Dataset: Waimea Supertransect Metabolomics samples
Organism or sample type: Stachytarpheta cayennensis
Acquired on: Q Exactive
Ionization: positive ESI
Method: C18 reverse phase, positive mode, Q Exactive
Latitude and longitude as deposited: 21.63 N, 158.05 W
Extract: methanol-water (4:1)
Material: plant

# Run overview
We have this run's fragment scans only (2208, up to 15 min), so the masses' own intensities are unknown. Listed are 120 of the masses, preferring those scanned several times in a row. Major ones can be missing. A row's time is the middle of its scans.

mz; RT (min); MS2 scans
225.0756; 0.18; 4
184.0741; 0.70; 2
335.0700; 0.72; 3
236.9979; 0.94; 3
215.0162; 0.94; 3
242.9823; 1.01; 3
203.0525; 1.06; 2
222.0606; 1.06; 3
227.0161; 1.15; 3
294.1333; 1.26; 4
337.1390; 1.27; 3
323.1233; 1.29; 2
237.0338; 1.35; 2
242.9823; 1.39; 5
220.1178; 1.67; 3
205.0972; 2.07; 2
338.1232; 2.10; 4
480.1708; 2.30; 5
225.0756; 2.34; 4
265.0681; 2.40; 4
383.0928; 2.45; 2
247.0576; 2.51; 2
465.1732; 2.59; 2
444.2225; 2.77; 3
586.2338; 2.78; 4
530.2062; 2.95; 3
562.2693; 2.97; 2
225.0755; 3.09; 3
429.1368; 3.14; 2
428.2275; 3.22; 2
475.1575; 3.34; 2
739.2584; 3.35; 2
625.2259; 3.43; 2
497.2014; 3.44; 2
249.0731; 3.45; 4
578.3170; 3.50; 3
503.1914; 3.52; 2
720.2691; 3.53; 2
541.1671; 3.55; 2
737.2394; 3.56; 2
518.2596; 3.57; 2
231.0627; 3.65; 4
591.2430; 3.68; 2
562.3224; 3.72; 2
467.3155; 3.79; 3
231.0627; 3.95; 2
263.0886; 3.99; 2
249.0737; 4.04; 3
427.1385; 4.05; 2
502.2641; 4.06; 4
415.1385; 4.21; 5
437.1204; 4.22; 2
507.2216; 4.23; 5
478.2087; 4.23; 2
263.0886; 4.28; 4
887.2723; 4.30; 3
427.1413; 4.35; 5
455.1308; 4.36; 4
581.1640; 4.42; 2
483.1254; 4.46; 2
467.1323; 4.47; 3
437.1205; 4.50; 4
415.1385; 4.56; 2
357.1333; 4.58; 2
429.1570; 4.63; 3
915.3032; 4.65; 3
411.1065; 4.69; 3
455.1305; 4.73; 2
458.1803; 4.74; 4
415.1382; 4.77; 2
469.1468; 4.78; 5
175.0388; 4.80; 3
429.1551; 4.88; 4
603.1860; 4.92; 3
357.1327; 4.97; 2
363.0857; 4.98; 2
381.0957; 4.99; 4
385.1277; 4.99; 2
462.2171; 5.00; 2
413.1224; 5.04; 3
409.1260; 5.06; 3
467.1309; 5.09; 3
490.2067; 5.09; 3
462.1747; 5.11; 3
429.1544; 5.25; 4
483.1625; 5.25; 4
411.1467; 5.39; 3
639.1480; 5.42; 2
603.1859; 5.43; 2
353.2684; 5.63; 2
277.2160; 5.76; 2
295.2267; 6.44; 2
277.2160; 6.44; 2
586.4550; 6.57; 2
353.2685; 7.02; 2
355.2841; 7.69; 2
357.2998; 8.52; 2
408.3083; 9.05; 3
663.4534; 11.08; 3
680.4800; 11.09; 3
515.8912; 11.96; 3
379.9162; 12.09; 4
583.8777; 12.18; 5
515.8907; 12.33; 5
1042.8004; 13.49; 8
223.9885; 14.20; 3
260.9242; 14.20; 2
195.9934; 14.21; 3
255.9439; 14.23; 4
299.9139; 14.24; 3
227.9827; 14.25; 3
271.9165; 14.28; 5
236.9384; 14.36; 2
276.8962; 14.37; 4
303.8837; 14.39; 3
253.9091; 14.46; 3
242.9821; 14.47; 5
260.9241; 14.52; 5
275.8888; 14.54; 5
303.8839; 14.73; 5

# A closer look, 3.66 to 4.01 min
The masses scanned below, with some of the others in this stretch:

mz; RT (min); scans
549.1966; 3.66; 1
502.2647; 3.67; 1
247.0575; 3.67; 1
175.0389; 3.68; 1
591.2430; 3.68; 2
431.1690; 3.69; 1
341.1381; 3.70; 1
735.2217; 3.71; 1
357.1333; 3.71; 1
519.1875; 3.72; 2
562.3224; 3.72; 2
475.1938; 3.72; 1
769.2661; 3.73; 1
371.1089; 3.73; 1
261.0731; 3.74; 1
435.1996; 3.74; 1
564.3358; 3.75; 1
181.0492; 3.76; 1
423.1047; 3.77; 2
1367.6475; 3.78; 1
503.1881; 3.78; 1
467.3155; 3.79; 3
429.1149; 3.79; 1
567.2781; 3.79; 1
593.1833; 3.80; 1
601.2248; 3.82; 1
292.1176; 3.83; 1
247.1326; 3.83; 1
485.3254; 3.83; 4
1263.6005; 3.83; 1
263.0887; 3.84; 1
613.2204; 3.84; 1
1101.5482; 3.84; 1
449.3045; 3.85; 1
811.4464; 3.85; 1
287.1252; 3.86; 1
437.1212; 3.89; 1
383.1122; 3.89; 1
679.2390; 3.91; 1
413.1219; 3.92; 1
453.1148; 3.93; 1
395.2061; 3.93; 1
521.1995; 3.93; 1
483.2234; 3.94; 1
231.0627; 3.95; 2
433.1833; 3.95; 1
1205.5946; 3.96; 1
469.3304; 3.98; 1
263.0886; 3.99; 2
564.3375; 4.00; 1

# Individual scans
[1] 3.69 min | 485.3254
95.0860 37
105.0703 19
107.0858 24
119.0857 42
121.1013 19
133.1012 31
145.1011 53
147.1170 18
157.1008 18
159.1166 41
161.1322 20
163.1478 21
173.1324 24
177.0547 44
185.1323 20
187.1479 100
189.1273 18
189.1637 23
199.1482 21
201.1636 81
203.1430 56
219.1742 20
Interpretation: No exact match. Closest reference: ilexgeninA, CC1CCC2(C(=O)O)CCC3(C)C(=CCC4C5(C)CCC(O)C(C)(C(=O)O)C5CCC43C)C2C1(C)O ([M+H]+ 503.3367), shifted by -18.0106 (-H2O). Ion formula C30H45O5+. The link is tentative.
Peak formulas, by exact mass:
  m/z 219.1742 C15H23O+
  m/z 203.1430 C14H19O+
  m/z 201.1636 C15H21+
  m/z 199.1482 C15H19+
  m/z 189.1637 C14H21+
  m/z 187.1479 C14H19+
  m/z 185.1323 C14H17+
  m/z 173.1324 C13H17+
  m/z 163.1478 C12H19+
  m/z 161.1322 C12H17+
  m/z 159.1166 C12H15+
  m/z 157.1008 C12H13+
  m/z 147.1170 C11H15+
  m/z 145.1011 C11H13+
  m/z 133.1012 C10H13+
  m/z 121.1013 C9H13+
  m/z 119.0857 C9H11+
  m/z 107.0858 C8H11+
  m/z 105.0703 C8H9+
  m/z 95.0860 C7H11+

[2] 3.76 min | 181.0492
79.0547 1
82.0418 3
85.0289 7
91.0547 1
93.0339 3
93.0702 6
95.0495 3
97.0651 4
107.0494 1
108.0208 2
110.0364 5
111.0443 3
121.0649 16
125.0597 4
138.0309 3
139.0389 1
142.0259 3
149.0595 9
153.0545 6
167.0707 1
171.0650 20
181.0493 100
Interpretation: Composition C9H9O4+; not identified further.
Peak formulas, by exact mass:
  m/z 181.0493 precursor
  m/z 153.0545 C8H9O3+ loss of CO
  m/z 142.0259 C6H6O4+•
  m/z 139.0389 C7H7O3+ loss of C2H2O
  m/z 138.0309 C7H6O3+•
  m/z 125.0597 C7H9O2+ loss of C2O2
  m/z 111.0443 C6H7O2+ loss of C3H2O2
  m/z 110.0364 C6H6O2+•
  m/z 107.0494 C7H7O+ loss of C2H2O3
  m/z 97.0651 C6H9O+ loss of C3O3
  m/z 95.0495 C6H7O+ loss of C3H2O3
  m/z 93.0702 C7H9+ loss of C2O4
  m/z 93.0339 C6H5O+ loss of C3H4O3
  m/z 91.0547 C7H7+ loss of C2H2O4
  m/z 85.0289 C4H5O2+ loss of C5H4O2
  m/z 79.0547 C6H7+

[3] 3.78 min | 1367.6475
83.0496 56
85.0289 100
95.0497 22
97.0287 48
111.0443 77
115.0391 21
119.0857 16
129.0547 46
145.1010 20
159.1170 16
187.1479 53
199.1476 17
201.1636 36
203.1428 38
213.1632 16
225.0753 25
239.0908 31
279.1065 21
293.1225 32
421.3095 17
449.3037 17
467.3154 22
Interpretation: Ion formula probably C64H103O31+.
Peak formulas, by exact mass:
  m/z 467.3154 C30H43O4+
  m/z 421.3095 C29H41O2+
  m/z 293.1225 C12H21O8+
  m/z 239.0908 C12H15O5+
  m/z 225.0753 C11H13O5+
  m/z 213.1632 C16H21+
  m/z 203.1428 C14H19O+
  m/z 201.1636 C15H21+
  m/z 199.1476 C15H19+
  m/z 187.1479 C14H19+
  m/z 159.1170 C12H15+
  m/z 145.1010 C11H13+
  m/z 129.0547 C6H9O3+
  m/z 119.0857 C9H11+
  m/z 115.0391 C5H7O3+
  m/z 111.0443 C6H7O2+
  m/z 97.0287 C5H5O2+
  m/z 95.0497 C6H7O+
  m/z 85.0289 C4H5O2+
  m/z 83.0496 C5H7O+

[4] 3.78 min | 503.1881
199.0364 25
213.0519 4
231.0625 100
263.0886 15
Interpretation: Ion formula probably C24H32NaO10+.
Peak formulas, by exact mass:
  m/z 263.0886 C12H16NaO5+
  m/z 231.0625 C11H12NaO4+
  m/z 213.0519 C11H10NaO3+
  m/z 199.0364 C10H8NaO3+

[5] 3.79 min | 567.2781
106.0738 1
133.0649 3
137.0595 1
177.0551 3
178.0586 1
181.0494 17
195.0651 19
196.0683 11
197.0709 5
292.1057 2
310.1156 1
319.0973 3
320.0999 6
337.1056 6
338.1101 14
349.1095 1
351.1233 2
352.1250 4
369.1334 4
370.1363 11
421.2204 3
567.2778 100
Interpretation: Composition C27H44NaO11+; not identified further. Another ion of the same compound would help confirm this.

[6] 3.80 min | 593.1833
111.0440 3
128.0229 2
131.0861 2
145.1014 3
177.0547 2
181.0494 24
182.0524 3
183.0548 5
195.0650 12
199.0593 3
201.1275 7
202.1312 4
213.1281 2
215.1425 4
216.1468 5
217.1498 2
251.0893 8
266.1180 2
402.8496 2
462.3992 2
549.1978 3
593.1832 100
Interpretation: Ion formula probably C26H34NaO14+. Another ion of the same compound would help confirm this.
Peak formulas, by exact mass:
  m/z 593.1832 precursor
  m/z 251.0893 C11H16NaO5+
  m/z 215.1425 C15H19O+
  m/z 213.1281 C15H17O+
  m/z 201.1275 C14H17O+
  m/z 195.0650 C10H11O4+
  m/z 181.0494 C9H9O4+
  m/z 177.0547 C10H9O3+
  m/z 145.1014 C11H13+
  m/z 131.0861 C10H11+
  m/z 111.0440 C6H7O2+

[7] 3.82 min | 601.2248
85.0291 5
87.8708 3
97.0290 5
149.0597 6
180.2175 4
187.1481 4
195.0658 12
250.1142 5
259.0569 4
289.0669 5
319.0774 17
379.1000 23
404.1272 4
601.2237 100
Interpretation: C29H38NaO12+; most likely C29H38O12 as [M+Na]+. No structure assigned.
Peak formulas, by exact mass:
  m/z 601.2237 precursor
  m/z 379.1000 C16H20NaO9+
  m/z 195.0658 C10H11O4+
  m/z 187.1481 C14H19+
  m/z 149.0597 C9H9O2+
  m/z 97.0290 C5H5O2+
  m/z 85.0291 C4H5O2+

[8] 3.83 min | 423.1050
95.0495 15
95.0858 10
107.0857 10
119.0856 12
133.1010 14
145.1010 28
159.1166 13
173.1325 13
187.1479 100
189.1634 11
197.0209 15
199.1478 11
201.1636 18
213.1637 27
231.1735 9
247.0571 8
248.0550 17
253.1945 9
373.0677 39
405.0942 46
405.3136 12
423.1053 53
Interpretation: C21H20NaO8+; most likely C21H20O8 as [M+Na]+. No structure assigned. A better scan would help confirm this.
Peak formulas, by exact mass:
  m/z 423.1053 precursor
  m/z 405.0942 C21H18NaO7+ loss of H2O
  m/z 247.0571 C11H12NaO5+
  m/z 197.0209 C10H6NaO3+
  m/z 173.1325 C13H17+
  m/z 159.1166 C12H15+
  m/z 145.1010 C11H13+
  m/z 133.1010 C10H13+
  m/z 119.0856 C9H11+
  m/z 107.0857 C8H11+
  m/z 95.0858 C7H11+
  m/z 95.0495 C6H7O+

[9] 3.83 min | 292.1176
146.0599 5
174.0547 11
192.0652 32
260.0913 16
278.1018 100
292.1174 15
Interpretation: C15H18NO5+; most likely C15H17NO5 as [M+H]+. No structure assigned.
Peak formulas, by exact mass:
  m/z 292.1174 precursor
  m/z 278.1018 C14H16NO5+ loss of CH2
  m/z 260.0913 C14H14NO4+ loss of CH4O
  m/z 192.0652 C10H10NO3+
  m/z 174.0547 C10H8NO2+
  m/z 146.0599 C9H8NO+

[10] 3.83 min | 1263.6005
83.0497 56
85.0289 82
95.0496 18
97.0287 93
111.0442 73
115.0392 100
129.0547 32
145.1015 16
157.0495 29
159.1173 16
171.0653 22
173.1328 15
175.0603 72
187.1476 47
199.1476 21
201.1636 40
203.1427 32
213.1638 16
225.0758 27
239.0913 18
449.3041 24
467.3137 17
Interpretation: Composition C60H95O28+; not identified further.
Peak formulas, by exact mass:
  m/z 449.3041 C30H41O3+
  m/z 239.0913 C12H15O5+
  m/z 225.0758 C11H13O5+
  m/z 213.1638 C16H21+
  m/z 203.1427 C14H19O+
  m/z 201.1636 C15H21+
  m/z 199.1476 C15H19+
  m/z 187.1476 C14H19+
  m/z 175.0603 C7H11O5+
  m/z 173.1328 C13H17+
  m/z 171.0653 C8H11O4+
  m/z 159.1173 C12H15+
  m/z 157.0495 C7H9O4+
  m/z 145.1015 C11H13+
  m/z 129.0547 C6H9O3+
  m/z 115.0392 C5H7O3+
  m/z 111.0442 C6H7O2+
  m/z 97.0287 C5H5O2+
  m/z 95.0496 C6H7O+
  m/z 85.0289 C4H5O2+
  m/z 83.0497 C5H7O+

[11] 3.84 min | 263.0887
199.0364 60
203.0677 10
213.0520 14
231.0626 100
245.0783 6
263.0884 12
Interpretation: C12H16NaO5+; most likely C12H16O5 as [M+Na]+. No structure assigned. A better scan would help confirm this.
Peak formulas, by exact mass:
  m/z 263.0884 precursor
  m/z 245.0783 C12H14NaO4+ loss of H2O
  m/z 231.0626 C11H12NaO4+ loss of CH4O
  m/z 203.0677 C10H12NaO3+ loss of C2H4O2

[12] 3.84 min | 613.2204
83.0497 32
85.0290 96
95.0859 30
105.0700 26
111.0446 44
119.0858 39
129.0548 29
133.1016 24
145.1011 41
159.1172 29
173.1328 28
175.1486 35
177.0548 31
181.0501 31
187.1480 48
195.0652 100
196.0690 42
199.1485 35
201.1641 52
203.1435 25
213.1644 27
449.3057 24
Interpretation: Low-mass fragments fit 173.1328 C13H17+, 159.1172 C12H15+, 145.1011 C11H13+, 133.1016 C10H13+, 129.0548 C6H9O3+, 119.0858 C9H11+, 111.0446 C6H7O2+, 105.0700 C8H9+, 95.0859 C7H11+, 85.0290 C4H5O2+, 83.0497 C5H7O+. Candidate ion formulas, none certain: C31H37N2O9S+, score 0.12; C39H33O7+, score 0.08.

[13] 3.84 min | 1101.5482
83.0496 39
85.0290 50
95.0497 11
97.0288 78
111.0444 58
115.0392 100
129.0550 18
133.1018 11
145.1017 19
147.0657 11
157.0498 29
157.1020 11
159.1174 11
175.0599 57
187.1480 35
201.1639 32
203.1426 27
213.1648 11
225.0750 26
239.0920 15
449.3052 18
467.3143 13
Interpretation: Composition C54H85O23+; not identified further. Likely class: Prenol lipids.
Peak formulas, by exact mass:
  m/z 449.3052 C30H41O3+
  m/z 239.0920 C12H15O5+
  m/z 213.1648 C16H21+
  m/z 203.1426 C14H19O+
  m/z 201.1639 C15H21+
  m/z 187.1480 C14H19+
  m/z 175.0599 C7H11O5+
  m/z 159.1174 C12H15+
  m/z 157.1020 C12H13+
  m/z 157.0498 C7H9O4+
  m/z 147.0657 C6H11O4+
  m/z 145.1017 C11H13+
  m/z 133.1018 C10H13+
  m/z 129.0550 C6H9O3+
  m/z 115.0392 C5H7O3+
  m/z 111.0444 C6H7O2+
  m/z 97.0288 C5H5O2+
  m/z 95.0497 C6H7O+
  m/z 85.0290 C4H5O2+
  m/z 83.0496 C5H7O+

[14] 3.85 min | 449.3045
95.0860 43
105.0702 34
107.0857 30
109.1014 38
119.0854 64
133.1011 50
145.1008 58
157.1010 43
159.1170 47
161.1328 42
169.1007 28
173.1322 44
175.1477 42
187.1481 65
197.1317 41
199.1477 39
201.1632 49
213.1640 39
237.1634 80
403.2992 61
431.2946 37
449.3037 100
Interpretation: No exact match. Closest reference: a known compound, CC(C)=CC1CC(C2CCC3(C)C4=CCC5C(C)(C)C(O)CCC5(C)C4CC(C=O)=C23)C(O)O1 ([M+H-2H2O]+ 433.3101), shifted by +15.9949 (+O). That gives C30H41O3+. The link is tentative.
Peak formulas, by exact mass:
  m/z 449.3037 precursor
  m/z 431.2946 C30H39O2+ loss of H2O
  m/z 403.2992 C29H39O+ loss of CH2O2
  m/z 237.1634 C18H21+
  m/z 201.1632 C15H21+
  m/z 187.1481 C14H19+
  m/z 173.1322 C13H17+
  m/z 169.1007 C13H13+
  m/z 161.1328 C12H17+
  m/z 159.1170 C12H15+
  m/z 157.1010 C12H13+
  m/z 145.1008 C11H13+
  m/z 133.1011 C10H13+
  m/z 119.0854 C9H11+
  m/z 109.1014 C8H13+
  m/z 107.0857 C8H11+
  m/z 105.0702 C8H9+
  m/z 95.0860 C7H11+

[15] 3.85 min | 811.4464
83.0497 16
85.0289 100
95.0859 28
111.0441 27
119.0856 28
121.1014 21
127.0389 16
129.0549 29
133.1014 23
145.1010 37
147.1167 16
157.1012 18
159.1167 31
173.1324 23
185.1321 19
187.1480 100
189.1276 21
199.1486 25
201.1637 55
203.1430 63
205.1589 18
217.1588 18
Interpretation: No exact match. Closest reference: 3-Ara-28-Glc-Bayogenin, CC1(C)CCC2(C(=O)OC3OC(CO)C(O)C(O)C3O)CCC3(C)C(=CCC4C5(C)CC(O)C(OC6OCC(O)C(O)C6O)C(C)(CO)C5CCC43C)C2C1 ([M+H]+ 783.4525), shifted by +27.9949 (+CO). That gives C42H66O15 ([M+H]+). The scaffold is a hypothesis.
Peak formulas, by exact mass:
  m/z 217.1588 C15H21O+
  m/z 205.1589 C14H21O+
  m/z 203.1430 C14H19O+
  m/z 201.1637 C15H21+
  m/z 199.1486 C15H19+
  m/z 189.1276 C13H17O+
  m/z 187.1480 C14H19+
  m/z 185.1321 C14H17+
  m/z 173.1324 C13H17+
  m/z 159.1167 C12H15+
  m/z 157.1012 C12H13+
  m/z 147.1167 C11H15+
  m/z 145.1010 C11H13+
  m/z 133.1014 C10H13+
  m/z 121.1014 C9H13+
  m/z 119.0856 C9H11+
  m/z 95.0859 C7H11+
  m/z 85.0289 C4H5O2+

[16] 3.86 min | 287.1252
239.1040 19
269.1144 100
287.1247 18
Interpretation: C15H20NaO4+; most likely C15H20O4 as [M+Na]+. No structure assigned.
Peak formulas, by exact mass:
  m/z 287.1247 precursor
  m/z 269.1144 C15H18NaO3+ loss of H2O
  m/z 239.1040 C14H16NaO2+ loss of CH4O2

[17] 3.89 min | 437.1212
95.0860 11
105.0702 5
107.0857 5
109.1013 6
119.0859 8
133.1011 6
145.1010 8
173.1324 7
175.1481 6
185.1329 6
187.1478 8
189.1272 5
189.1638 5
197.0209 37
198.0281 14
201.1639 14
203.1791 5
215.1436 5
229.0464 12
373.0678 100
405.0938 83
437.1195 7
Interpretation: C22H22NaO8+; most likely C22H22O8 as [M+Na]+. No structure assigned.
Peak formulas, by exact mass:
  m/z 437.1195 precursor
  m/z 405.0938 C21H18NaO7+ loss of CH4O
  m/z 215.1436 C15H19O+
  m/z 198.0281 C10H7NaO3+•
  m/z 197.0209 C10H6NaO3+
  m/z 189.1272 C13H17O+
  m/z 187.1478 C14H19+
  m/z 185.1329 C14H17+
  m/z 173.1324 C13H17+
  m/z 145.1010 C11H13+
  m/z 133.1011 C10H13+
  m/z 119.0859 C9H11+
  m/z 109.1013 C8H13+
  m/z 107.0857 C8H11+
  m/z 105.0702 C8H9+
  m/z 95.0860 C7H11+

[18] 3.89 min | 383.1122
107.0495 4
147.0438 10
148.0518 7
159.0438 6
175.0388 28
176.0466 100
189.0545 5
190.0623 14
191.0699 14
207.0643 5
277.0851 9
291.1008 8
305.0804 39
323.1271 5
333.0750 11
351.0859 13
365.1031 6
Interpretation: C21H19O7+; most likely C21H18O7 as [M+H]+. No structure assigned.
Peak formulas, by exact mass:
  m/z 365.1031 C21H17O6+ loss of H2O
  m/z 351.0859 C20H15O6+ loss of CH4O
  m/z 305.0804 C19H13O4+ loss of C2H6O3
  m/z 191.0699 C11H11O3+
  m/z 190.0623 C11H10O3+•
  m/z 189.0545 C11H9O3+
  m/z 176.0466 C10H8O3+•
  m/z 175.0388 C10H7O3+
  m/z 159.0438 C10H7O2+
  m/z 147.0438 C9H7O2+
  m/z 107.0495 C7H7O+

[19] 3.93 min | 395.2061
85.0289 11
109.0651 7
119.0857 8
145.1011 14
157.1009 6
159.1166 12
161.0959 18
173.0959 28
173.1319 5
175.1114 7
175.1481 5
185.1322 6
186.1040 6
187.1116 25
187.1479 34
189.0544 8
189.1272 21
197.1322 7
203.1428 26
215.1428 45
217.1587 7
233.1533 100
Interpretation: Composition C21H31O7+; not identified further.
Peak formulas, by exact mass:
  m/z 233.1533 C15H21O2+
  m/z 217.1587 C15H21O+
  m/z 215.1428 C15H19O+
  m/z 203.1428 C14H19O+
  m/z 197.1322 C15H17+
  m/z 189.1272 C13H17O+
  m/z 189.0544 C11H9O3+
  m/z 187.1479 C14H19+
  m/z 187.1116 C13H15O+
  m/z 185.1322 C14H17+
  m/z 175.1481 C13H19+
  m/z 175.1114 C12H15O+
  m/z 173.1319 C13H17+
  m/z 173.0959 C12H13O+
  m/z 161.0959 C11H13O+
  m/z 159.1166 C12H15+
  m/z 157.1009 C12H13+
  m/z 145.1011 C11H13+
  m/z 119.0857 C9H11+
  m/z 109.0651 C7H9O+
  m/z 85.0289 C4H5O2+

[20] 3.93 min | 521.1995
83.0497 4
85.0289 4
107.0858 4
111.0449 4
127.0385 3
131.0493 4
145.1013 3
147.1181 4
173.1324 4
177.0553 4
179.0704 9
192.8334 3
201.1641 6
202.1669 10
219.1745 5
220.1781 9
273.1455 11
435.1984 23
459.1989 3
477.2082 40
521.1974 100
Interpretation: C24H34NaO11+; most likely C24H34O11 as [M+Na]+. No structure assigned. A better scan would help confirm this.
Peak formulas, by exact mass:
  m/z 521.1974 precursor
  m/z 459.1989 C23H32NaO8+ loss of CH2O3
  m/z 435.1984 C21H32NaO8+ loss of C3H2O3
  m/z 273.1455 C15H22NaO3+
  m/z 219.1745 C15H23O+
  m/z 201.1641 C15H21+
  m/z 179.0704 C10H11O3+
  m/z 177.0553 C10H9O3+
  m/z 173.1324 C13H17+
  m/z 145.1013 C11H13+
  m/z 131.0493 C9H7O+
  m/z 127.0385 C6H7O3+
  m/z 111.0449 C6H7O2+
  m/z 107.0858 C8H11+
  m/z 85.0289 C4H5O2+
  m/z 83.0497 C5H7O+

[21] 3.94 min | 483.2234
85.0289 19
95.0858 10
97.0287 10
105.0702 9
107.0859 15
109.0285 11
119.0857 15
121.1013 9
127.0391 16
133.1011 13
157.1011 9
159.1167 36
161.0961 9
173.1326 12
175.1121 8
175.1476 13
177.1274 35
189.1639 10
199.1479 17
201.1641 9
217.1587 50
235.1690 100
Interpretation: Composition C24H35O10+; not identified further.
Peak formulas, by exact mass:
  m/z 235.1690 C15H23O2+
  m/z 217.1587 C15H21O+
  m/z 201.1641 C15H21+
  m/z 199.1479 C15H19+
  m/z 189.1639 C14H21+
  m/z 177.1274 C12H17O+
  m/z 175.1476 C13H19+
  m/z 175.1121 C12H15O+
  m/z 173.1326 C13H17+
  m/z 161.0961 C11H13O+
  m/z 159.1167 C12H15+
  m/z 157.1011 C12H13+
  m/z 133.1011 C10H13+
  m/z 127.0391 C6H7O3+
  m/z 121.1013 C9H13+
  m/z 119.0857 C9H11+
  m/z 109.0285 C6H5O2+
  m/z 107.0859 C8H11+
  m/z 105.0702 C8H9+
  m/z 97.0287 C5H5O2+
  m/z 95.0858 C7H11+
  m/z 85.0289 C4H5O2+

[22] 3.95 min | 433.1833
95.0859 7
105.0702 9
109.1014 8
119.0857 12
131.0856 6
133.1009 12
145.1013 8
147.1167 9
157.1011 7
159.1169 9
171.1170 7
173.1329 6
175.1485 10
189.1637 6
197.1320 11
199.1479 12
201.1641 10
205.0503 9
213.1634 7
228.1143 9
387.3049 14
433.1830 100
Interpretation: Ion formula probably C21H30NaO8+. May be an in-source fragment.
Peak formulas, by exact mass:
  m/z 433.1830 precursor
  m/z 228.1143 C15H16O2+•
  m/z 213.1634 C16H21+
  m/z 205.0503 C11H9O4+
  m/z 201.1641 C15H21+
  m/z 199.1479 C15H19+
  m/z 197.1320 C15H17+
  m/z 189.1637 C14H21+
  m/z 175.1485 C13H19+
  m/z 173.1329 C13H17+
  m/z 171.1170 C13H15+
  m/z 159.1169 C12H15+
  m/z 157.1011 C12H13+
  m/z 147.1167 C11H15+
  m/z 145.1013 C11H13+
  m/z 133.1009 C10H13+
  m/z 131.0856 C10H11+
  m/z 119.0857 C9H11+
  m/z 109.1014 C8H13+
  m/z 105.0702 C8H9+
  m/z 95.0859 C7H11+

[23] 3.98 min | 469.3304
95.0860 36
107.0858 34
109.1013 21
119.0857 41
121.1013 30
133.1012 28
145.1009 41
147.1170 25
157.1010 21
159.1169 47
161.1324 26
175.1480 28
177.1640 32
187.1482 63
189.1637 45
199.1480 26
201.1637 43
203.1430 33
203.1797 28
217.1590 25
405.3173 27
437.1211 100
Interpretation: Composition C30H45O4+; not identified further. Likely class: Prenol lipids.
Peak formulas, by exact mass:
  m/z 217.1590 C15H21O+
  m/z 203.1797 C15H23+
  m/z 203.1430 C14H19O+
  m/z 201.1637 C15H21+
  m/z 199.1480 C15H19+
  m/z 189.1637 C14H21+
  m/z 187.1482 C14H19+
  m/z 177.1640 C13H21+
  m/z 175.1480 C13H19+
  m/z 161.1324 C12H17+
  m/z 159.1169 C12H15+
  m/z 157.1010 C12H13+
  m/z 147.1170 C11H15+
  m/z 145.1009 C11H13+
  m/z 133.1012 C10H13+
  m/z 121.1013 C9H13+
  m/z 119.0857 C9H11+
  m/z 109.1013 C8H13+
  m/z 107.0858 C8H11+
  m/z 95.0860 C7H11+

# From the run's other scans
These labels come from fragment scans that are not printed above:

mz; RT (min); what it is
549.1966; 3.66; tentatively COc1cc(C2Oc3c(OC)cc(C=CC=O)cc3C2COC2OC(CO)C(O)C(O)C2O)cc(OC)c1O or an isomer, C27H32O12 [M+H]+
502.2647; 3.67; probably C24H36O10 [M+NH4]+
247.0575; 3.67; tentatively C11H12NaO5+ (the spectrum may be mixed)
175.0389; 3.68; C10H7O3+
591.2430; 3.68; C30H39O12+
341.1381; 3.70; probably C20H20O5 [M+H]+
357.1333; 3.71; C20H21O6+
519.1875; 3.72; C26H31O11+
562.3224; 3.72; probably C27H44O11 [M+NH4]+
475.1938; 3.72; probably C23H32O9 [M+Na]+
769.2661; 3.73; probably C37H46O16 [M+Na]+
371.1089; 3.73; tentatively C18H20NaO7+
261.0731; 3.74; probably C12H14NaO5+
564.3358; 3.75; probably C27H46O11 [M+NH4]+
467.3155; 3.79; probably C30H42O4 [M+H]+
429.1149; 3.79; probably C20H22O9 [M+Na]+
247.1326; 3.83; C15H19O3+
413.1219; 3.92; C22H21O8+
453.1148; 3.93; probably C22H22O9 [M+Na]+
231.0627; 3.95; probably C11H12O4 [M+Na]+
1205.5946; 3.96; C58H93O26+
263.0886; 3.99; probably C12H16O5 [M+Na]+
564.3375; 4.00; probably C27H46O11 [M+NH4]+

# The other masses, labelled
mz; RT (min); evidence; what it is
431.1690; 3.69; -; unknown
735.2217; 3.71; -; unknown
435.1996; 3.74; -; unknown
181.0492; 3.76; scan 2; C9H9O4+
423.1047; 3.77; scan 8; probably C21H20O8 [M+Na]+
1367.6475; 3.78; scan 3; tentatively C64H103O31+
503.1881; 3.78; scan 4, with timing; probably [2M+Na]+ of the molecule that gives 263.0887 (C12H16O5)
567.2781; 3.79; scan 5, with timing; probably [M+Na]+ of the molecule that gives 562.3224 (C27H44O11)
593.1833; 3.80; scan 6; tentatively C26H34NaO14+
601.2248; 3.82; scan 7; probably C29H38O12 [M+Na]+
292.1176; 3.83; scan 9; probably C15H17NO5 [M+H]+
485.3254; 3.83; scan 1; C30H45O5+
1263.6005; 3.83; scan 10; C60H95O28+
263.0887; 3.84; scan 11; probably C12H16O5 [M+Na]+
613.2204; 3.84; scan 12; unknown
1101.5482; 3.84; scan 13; C54H85O23+
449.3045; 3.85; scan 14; C30H41O3+
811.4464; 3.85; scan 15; probably C42H66O15 [M+H]+
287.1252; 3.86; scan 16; probably C15H20O4 [M+Na]+
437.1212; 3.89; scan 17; probably C22H22O8 [M+Na]+
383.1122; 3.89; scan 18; probably C21H18O7 [M+H]+
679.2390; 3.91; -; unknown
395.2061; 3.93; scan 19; C21H31O7+
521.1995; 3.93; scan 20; probably C24H34O11 [M+Na]+
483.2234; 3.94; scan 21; C24H35O10+
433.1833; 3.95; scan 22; tentatively C21H30NaO8+
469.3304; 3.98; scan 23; C30H45O4+

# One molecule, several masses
- At 3.72 min, 2 masses probably come from one molecule, C27H44O11: 562.3224 [M+NH4]+ and 567.2781 [M+Na]+.
- At 3.84 min, 2 masses probably come from one molecule, C12H16O5: 263.0887 [M+Na]+ and 503.1881 [2M+Na]+.